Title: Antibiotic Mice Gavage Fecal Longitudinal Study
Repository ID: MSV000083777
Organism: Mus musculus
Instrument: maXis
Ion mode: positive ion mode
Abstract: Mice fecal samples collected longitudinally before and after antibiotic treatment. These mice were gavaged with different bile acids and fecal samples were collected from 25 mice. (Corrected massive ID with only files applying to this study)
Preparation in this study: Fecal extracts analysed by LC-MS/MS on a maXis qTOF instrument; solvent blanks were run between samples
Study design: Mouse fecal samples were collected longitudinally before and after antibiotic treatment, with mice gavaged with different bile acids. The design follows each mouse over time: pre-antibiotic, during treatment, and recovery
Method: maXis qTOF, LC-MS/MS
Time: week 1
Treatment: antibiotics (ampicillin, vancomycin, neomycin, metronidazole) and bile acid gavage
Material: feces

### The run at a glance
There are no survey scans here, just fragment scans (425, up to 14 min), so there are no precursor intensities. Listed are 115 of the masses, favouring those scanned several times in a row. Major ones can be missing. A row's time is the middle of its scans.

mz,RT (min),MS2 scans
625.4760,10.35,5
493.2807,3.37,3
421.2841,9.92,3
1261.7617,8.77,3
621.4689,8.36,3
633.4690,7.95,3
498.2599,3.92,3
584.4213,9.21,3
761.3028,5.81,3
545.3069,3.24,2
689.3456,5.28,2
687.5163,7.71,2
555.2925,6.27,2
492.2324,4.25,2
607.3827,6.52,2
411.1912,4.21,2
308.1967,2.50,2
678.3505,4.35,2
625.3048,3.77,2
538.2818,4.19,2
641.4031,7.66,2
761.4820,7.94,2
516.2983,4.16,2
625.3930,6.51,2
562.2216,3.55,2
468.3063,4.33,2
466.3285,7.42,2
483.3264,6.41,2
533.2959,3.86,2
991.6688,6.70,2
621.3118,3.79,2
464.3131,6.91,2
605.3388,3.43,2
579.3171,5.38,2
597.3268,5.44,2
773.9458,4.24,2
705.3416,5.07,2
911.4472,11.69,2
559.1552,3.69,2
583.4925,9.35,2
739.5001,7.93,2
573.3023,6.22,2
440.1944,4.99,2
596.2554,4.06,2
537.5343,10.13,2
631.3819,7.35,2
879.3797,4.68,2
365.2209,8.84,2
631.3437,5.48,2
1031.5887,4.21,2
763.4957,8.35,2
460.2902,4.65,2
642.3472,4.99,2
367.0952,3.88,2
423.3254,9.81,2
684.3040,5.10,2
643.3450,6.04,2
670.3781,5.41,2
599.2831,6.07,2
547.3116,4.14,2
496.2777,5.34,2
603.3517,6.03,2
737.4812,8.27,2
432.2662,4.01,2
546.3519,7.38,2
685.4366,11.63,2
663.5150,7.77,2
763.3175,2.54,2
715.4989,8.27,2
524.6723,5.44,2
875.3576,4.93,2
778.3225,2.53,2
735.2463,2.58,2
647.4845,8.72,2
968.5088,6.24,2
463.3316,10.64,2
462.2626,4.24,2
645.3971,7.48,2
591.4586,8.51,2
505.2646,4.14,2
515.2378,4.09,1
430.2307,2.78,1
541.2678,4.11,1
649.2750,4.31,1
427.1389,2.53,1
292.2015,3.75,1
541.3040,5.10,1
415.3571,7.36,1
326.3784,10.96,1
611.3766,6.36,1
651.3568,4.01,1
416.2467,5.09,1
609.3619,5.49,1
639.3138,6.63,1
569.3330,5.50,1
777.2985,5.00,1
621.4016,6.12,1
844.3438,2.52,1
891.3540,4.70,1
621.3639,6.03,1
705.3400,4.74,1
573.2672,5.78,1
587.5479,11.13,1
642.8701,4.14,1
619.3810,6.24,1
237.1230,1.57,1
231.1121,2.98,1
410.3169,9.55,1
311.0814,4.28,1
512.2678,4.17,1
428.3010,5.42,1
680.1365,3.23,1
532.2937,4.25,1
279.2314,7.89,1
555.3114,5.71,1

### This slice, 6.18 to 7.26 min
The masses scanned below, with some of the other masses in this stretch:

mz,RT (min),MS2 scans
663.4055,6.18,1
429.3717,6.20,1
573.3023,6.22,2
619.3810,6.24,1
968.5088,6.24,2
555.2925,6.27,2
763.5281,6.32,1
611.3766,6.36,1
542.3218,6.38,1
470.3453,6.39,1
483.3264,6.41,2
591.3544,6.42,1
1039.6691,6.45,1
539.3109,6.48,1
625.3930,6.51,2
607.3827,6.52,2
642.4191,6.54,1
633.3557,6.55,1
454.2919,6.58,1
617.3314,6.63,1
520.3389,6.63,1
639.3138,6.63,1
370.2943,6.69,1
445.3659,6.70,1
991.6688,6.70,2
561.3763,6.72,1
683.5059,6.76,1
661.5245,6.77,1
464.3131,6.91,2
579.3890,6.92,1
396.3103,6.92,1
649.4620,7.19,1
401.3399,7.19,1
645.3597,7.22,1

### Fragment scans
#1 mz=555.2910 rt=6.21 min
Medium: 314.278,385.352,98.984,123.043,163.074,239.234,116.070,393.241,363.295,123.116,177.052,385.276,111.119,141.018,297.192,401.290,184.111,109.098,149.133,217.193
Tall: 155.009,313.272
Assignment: Tentative composition C25H48O11P+. This ion alone may not settle the call.
Annotated peaks:
401.290 C22H41O6+ (C3H7O5P lost)
393.241 C19H38O6P+ (C6H10O5 lost)
313.272 C19H37O3+
297.192 C13H29O7+
155.009 C3H8O5P+
149.133 C11H17+
141.018 C6H5O4+
123.116 C9H15+
123.043 C7H7O2+
98.984 H4O4P+

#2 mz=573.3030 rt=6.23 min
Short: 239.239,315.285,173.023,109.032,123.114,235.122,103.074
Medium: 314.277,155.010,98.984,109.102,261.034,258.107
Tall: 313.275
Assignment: Likely the lipid LPI 16:0 (C25H49O12P, [M+H]+).
Annotated peaks:
313.275 C19H37O3+
155.010 C3H8O5P+
109.102 C8H13+
98.984 H4O4P+

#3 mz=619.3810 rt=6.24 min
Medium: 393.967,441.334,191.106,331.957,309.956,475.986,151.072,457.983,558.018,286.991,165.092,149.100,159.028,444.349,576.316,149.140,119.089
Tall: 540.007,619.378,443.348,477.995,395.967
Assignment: Tentative composition C33H56NaO9+. Much of the strong signal is not assigned to this ion.

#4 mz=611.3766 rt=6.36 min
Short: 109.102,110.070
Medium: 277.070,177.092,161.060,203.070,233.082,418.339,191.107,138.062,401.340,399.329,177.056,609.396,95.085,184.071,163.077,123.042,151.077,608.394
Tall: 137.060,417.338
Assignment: The ion is C33H55O10+.
Annotated peaks:
417.338 C27H45O3+ (C6H10O7 lost)
401.340 C27H45O2+
277.070 C14H13O6+
233.082 C13H13O4+
203.070 C12H11O3+
191.107 C12H15O2+
161.060 C10H9O2+
137.060 C8H9O2+
109.102 C8H13+
95.085 C7H11+

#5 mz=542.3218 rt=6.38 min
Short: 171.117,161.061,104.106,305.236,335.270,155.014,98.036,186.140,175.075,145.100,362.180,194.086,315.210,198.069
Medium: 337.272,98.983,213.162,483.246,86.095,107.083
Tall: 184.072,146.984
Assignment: Tentative composition C26H50NNaO7P+. Class: Glycerophospholipids.
Annotated peaks:
483.246 C23H41NaO7P+ (C3H9N lost)
171.117 C13H15+
146.984 C4H4O4P+
86.095 C5H12N+

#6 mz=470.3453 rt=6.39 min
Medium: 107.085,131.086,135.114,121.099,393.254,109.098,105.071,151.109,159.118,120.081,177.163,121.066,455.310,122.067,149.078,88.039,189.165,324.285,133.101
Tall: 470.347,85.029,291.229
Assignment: Low-mass fragments fit 133.101 C10H13+, 131.086 C10H11+, 120.081 C8H10N+, 107.085 C8H11+, 105.071 C8H9+, 88.039 C3H6NO2+, 85.029 C4H5O2+. Possible markers: 120.081 (phenylalanine immonium).

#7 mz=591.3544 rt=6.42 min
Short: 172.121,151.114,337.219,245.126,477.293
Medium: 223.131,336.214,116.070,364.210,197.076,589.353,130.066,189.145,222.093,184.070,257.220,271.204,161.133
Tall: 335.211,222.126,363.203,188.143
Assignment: Tentative composition C34H47N4O5+.
Annotated peaks:
363.203 C18H27N4O4+
335.211 C22H27N2O+
257.220 C14H29N2O2+
245.126 C14H17N2O2+
222.126 C16H16N+
188.143 C13H18N+
161.133 C12H17+
116.070 C5H10NO2+

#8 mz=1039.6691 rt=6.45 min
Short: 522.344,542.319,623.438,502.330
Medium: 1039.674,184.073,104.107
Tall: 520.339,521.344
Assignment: The ion is C52H101N2O14P2+. This ion alone may not settle the call. Much of the strong signal is not assigned to this ion.

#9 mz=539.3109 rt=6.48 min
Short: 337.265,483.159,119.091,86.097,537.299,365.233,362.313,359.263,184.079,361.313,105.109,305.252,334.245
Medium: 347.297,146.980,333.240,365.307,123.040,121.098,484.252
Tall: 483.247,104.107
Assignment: Mass differences fit C4H8 to 483.247. Low-mass fragments fit 104.107 C5H14NO+. Possible markers: 104.107 (choline).

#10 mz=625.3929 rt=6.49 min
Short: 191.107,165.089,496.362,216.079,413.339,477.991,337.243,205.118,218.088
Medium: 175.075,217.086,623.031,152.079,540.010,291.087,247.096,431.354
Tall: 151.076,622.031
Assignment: Likely formula C34H56O10 ([M+H]+, ion C34H57O10+). Class: Prenol lipids.
Annotated peaks:
431.354 C28H47O3+ (C6H10O7 lost)
291.087 C15H15O6+
247.096 C14H15O4+
217.086 C13H13O3+
191.107 C12H15O2+
175.075 C11H11O2+
151.076 C9H11O2+

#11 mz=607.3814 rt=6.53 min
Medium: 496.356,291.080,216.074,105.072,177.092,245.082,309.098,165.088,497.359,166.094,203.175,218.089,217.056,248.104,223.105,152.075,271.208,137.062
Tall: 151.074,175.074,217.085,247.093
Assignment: Appears at about the same time as scan 10, and the two masses fit one molecule, C34H56O10, as [M+H]+ there and [M+H-H2O]+ here. That would make the ion C34H55O9+.
Annotated peaks:
496.356 C32H48O4+•
309.098 C15H17O7+
217.085 C13H13O3+
217.056 C5H13O9+
175.074 C11H11O2+

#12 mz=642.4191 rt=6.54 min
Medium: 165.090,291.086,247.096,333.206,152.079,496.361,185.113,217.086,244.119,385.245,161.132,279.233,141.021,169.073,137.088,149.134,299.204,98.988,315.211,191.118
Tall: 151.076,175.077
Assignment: Elutes with scan 10, and the two masses fit one molecule, C34H56O10, as [M+H]+ there and [M+NH4]+ here. The ion is then C34H60NO10+.
Annotated peaks:
496.361 C28H50NO6+ (C6H10O4 lost)
333.206 C20H29O4+
315.211 C24H27+
291.086 C15H15O6+
279.233 C18H31O2+
247.096 C14H15O4+
217.086 C13H13O3+
165.090 C10H13O2+
161.132 C12H17+
151.076 C9H11O2+

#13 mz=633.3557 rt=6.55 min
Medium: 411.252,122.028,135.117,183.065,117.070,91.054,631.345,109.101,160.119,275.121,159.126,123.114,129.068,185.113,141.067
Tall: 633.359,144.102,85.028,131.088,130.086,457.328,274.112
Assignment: Low-mass fragments fit 135.117 C10H15+, 117.070 C9H9+, 109.101 C8H13+, 91.054 C7H7+, 85.028 C4H5O2+. Possible markers: 91.054 (benzyl or tropylium).

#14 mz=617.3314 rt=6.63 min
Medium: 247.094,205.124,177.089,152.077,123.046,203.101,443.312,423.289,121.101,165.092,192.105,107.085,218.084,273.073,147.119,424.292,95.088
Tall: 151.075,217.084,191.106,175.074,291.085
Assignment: Tentative composition C34H49O10+. This ion alone may not settle the call.
Annotated peaks:
443.312 C28H43O4+ (C6H6O6 lost)
423.289 C28H39O3+ (C6H10O7 lost)
291.085 C15H15O6+
217.084 C13H13O3+
191.106 C12H15O2+
151.075 C9H11O2+
121.101 C9H13+
107.085 C8H11+

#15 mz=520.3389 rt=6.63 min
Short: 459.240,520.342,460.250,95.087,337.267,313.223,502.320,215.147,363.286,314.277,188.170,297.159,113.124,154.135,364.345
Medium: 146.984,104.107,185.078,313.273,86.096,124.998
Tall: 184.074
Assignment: Tentatively the lipid LPC 18:2 (C26H50NO7P, [M+H]+).
Annotated peaks:
520.342 C26H51NO7P+ precursor
313.273 C19H37O3+
184.074 C5H15NO4P+
146.984 C4H4O4P+
104.107 C5H14NO+
86.096 C5H12N+

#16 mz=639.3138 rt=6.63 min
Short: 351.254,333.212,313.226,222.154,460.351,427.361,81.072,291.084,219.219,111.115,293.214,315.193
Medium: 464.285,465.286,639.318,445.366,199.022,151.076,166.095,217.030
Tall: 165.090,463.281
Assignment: Tentative composition C34H48NaO10+.
Annotated peaks:
639.318 C34H48NaO10+ precursor
463.281 C28H40NaO4+ (C6H8O6 lost)
165.090 C10H13O2+
151.076 C9H11O2+

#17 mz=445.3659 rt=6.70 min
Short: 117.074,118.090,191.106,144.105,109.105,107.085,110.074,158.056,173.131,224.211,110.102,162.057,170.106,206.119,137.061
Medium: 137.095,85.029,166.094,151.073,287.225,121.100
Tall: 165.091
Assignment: Likely formula C29H48O3 ([M+H]+, ion C29H49O3+). Class: Prenol lipids.
Annotated peaks:
191.106 C12H15O2+
165.091 C10H13O2+
137.095 C9H13O+
107.085 C8H11+
85.029 C4H5O2+

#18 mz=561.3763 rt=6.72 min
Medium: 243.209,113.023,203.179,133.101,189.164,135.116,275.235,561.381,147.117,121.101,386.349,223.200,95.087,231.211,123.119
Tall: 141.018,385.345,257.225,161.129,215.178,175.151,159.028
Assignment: Tentative composition C33H53O7+.
Annotated peaks:
561.381 C33H53O7+ precursor
385.345 C27H45O+ (C6H8O6 lost)
275.235 C19H31O+
257.225 C19H29+
243.209 C18H27+
231.211 C17H27+
215.178 C16H23+
203.179 C15H23+
189.164 C14H21+
159.028 C6H7O5+
147.117 C11H15+
141.018 C6H5O4+
135.116 C10H15+
133.101 C10H13+
121.101 C9H13+
113.023 C5H5O3+

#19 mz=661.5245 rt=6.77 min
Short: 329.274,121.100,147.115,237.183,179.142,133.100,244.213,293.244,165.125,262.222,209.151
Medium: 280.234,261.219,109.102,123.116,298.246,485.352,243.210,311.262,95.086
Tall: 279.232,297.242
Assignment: Low-mass fragments fit 109.102 C8H13+, 95.086 C7H11+.

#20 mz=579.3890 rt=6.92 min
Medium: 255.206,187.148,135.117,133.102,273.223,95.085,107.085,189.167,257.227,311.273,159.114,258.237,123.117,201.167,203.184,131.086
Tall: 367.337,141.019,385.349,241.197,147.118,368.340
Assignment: The ion is C33H55O8+. Class: Steroids and steroid derivatives.
Annotated peaks:
367.337 C27H43+
311.273 C23H35+
273.223 C19H29O+
257.227 C19H29+
187.148 C14H19+
141.019 C6H5O4+
135.117 C10H15+
133.102 C10H13+
123.117 C9H15+
107.085 C8H11+
95.085 C7H11+

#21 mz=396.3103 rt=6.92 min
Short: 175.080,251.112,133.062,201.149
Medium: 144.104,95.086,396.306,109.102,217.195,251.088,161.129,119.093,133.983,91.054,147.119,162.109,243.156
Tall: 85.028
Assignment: The ion is C23H42NO4+. A better scan would help confirm this.
Annotated peaks:
396.306 C23H42NO4+ precursor
217.195 C16H25+ (C7H17NO4 lost)
201.149 C11H21O3+ (C12H21NO lost)
95.086 C7H11+
91.054 C7H7+
85.028 C4H5O2+

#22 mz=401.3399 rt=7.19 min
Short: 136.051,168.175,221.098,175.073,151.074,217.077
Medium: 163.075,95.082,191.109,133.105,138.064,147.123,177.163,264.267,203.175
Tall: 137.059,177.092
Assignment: Tentative composition C27H45O2+. A better scan would help confirm this.
Annotated peaks:
177.163 C13H21+
163.075 C10H11O2+
137.059 C8H9O2+
Possible structures for C27H44O2 [M+H]+ (probability):
2,8-dimethyl-2-(4,8,12-trimethyltridecyl)chromen-6-ol, Cc1cc(O)cc2c1OC(C)(CCCC(C)CCCC(C)CCCC(C)C)C=C2 11%
CC(=CCCC1(C)CCc2cc(O)cc(C)c2O1)CCCC(C)CCCC(C)C 4%
CC(=CCCC(C)CCCC1(C)CCc2cc(O)cc(C)c2O1)CCCC(C)C 3%
CC(C)=CCCC(C)CCCC(C)CCCC1(C)CCc2cc(O)cc(C)c2O1 3%
something else 79%

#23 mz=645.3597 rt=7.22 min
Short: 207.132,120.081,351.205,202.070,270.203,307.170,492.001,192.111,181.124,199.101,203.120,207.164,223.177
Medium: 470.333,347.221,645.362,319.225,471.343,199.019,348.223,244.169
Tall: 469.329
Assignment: Likely formula C34H54O10 ([M+Na]+, ion C34H54NaO10+). A better scan would help confirm this.
Annotated peaks:
645.362 C34H54NaO10+ precursor
471.343 C28H48NaO4+ (C6H6O6 lost)
469.329 C28H46NaO4+ (C6H8O6 lost)
307.170 C21H23O2+

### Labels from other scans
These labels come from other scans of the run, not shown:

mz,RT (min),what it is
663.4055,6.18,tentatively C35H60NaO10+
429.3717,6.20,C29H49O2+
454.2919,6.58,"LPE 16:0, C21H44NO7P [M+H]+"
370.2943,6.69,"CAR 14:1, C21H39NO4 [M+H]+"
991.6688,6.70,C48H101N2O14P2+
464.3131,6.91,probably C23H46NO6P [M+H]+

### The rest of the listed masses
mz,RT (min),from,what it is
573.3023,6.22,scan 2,"likely LPI 16:0, C25H49O12P [M+H]+"
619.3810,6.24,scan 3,tentatively C33H56NaO9+ (the spectrum may be mixed)
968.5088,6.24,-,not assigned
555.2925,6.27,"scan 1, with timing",probably [M+H-H2O]+ of the molecule that gives 573.3023 (likely LPI 16:0)
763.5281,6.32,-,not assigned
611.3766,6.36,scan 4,C33H55O10+
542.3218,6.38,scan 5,tentatively C26H50NNaO7P+
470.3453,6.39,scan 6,not assigned
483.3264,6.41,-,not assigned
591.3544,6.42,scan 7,tentatively C34H47N4O5+
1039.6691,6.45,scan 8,probably C52H101N2O14P2+ (the spectrum may be mixed)
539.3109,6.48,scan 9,not assigned
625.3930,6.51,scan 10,probably C34H56O10 [M+H]+
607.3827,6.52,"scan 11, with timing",probably [M+H-H2O]+ of the molecule that gives 625.3930 (C34H56O10)
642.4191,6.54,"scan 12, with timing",probably [M+NH4]+ of the molecule that gives 625.3930 (C34H56O10)
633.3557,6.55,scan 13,not assigned
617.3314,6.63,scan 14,tentatively C34H49O10+
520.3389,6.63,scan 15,"tentatively LPC 18:2, C26H50NO7P [M+H]+"
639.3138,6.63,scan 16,tentatively C34H48NaO10+
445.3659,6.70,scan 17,probably C29H48O3 [M+H]+
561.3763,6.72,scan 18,tentatively C33H53O7+
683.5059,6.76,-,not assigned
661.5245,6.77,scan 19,not assigned
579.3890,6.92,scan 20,C33H55O8+
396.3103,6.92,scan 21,probably C23H42NO4+
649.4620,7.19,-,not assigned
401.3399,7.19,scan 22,tentatively C27H45O2+
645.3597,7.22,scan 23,probably C34H54O10 [M+Na]+

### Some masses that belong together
- At 6.22 min, 2 masses probably come from one molecule, likely LPI 16:0 (C25H49O12P): 573.3023 [M+H]+ and 555.2925 [M+H-H2O]+.
- At 6.51 min, 3 masses probably come from one molecule, C34H56O10: 625.3930 [M+H]+, 642.4191 [M+NH4]+ and 607.3827 [M+H-H2O]+.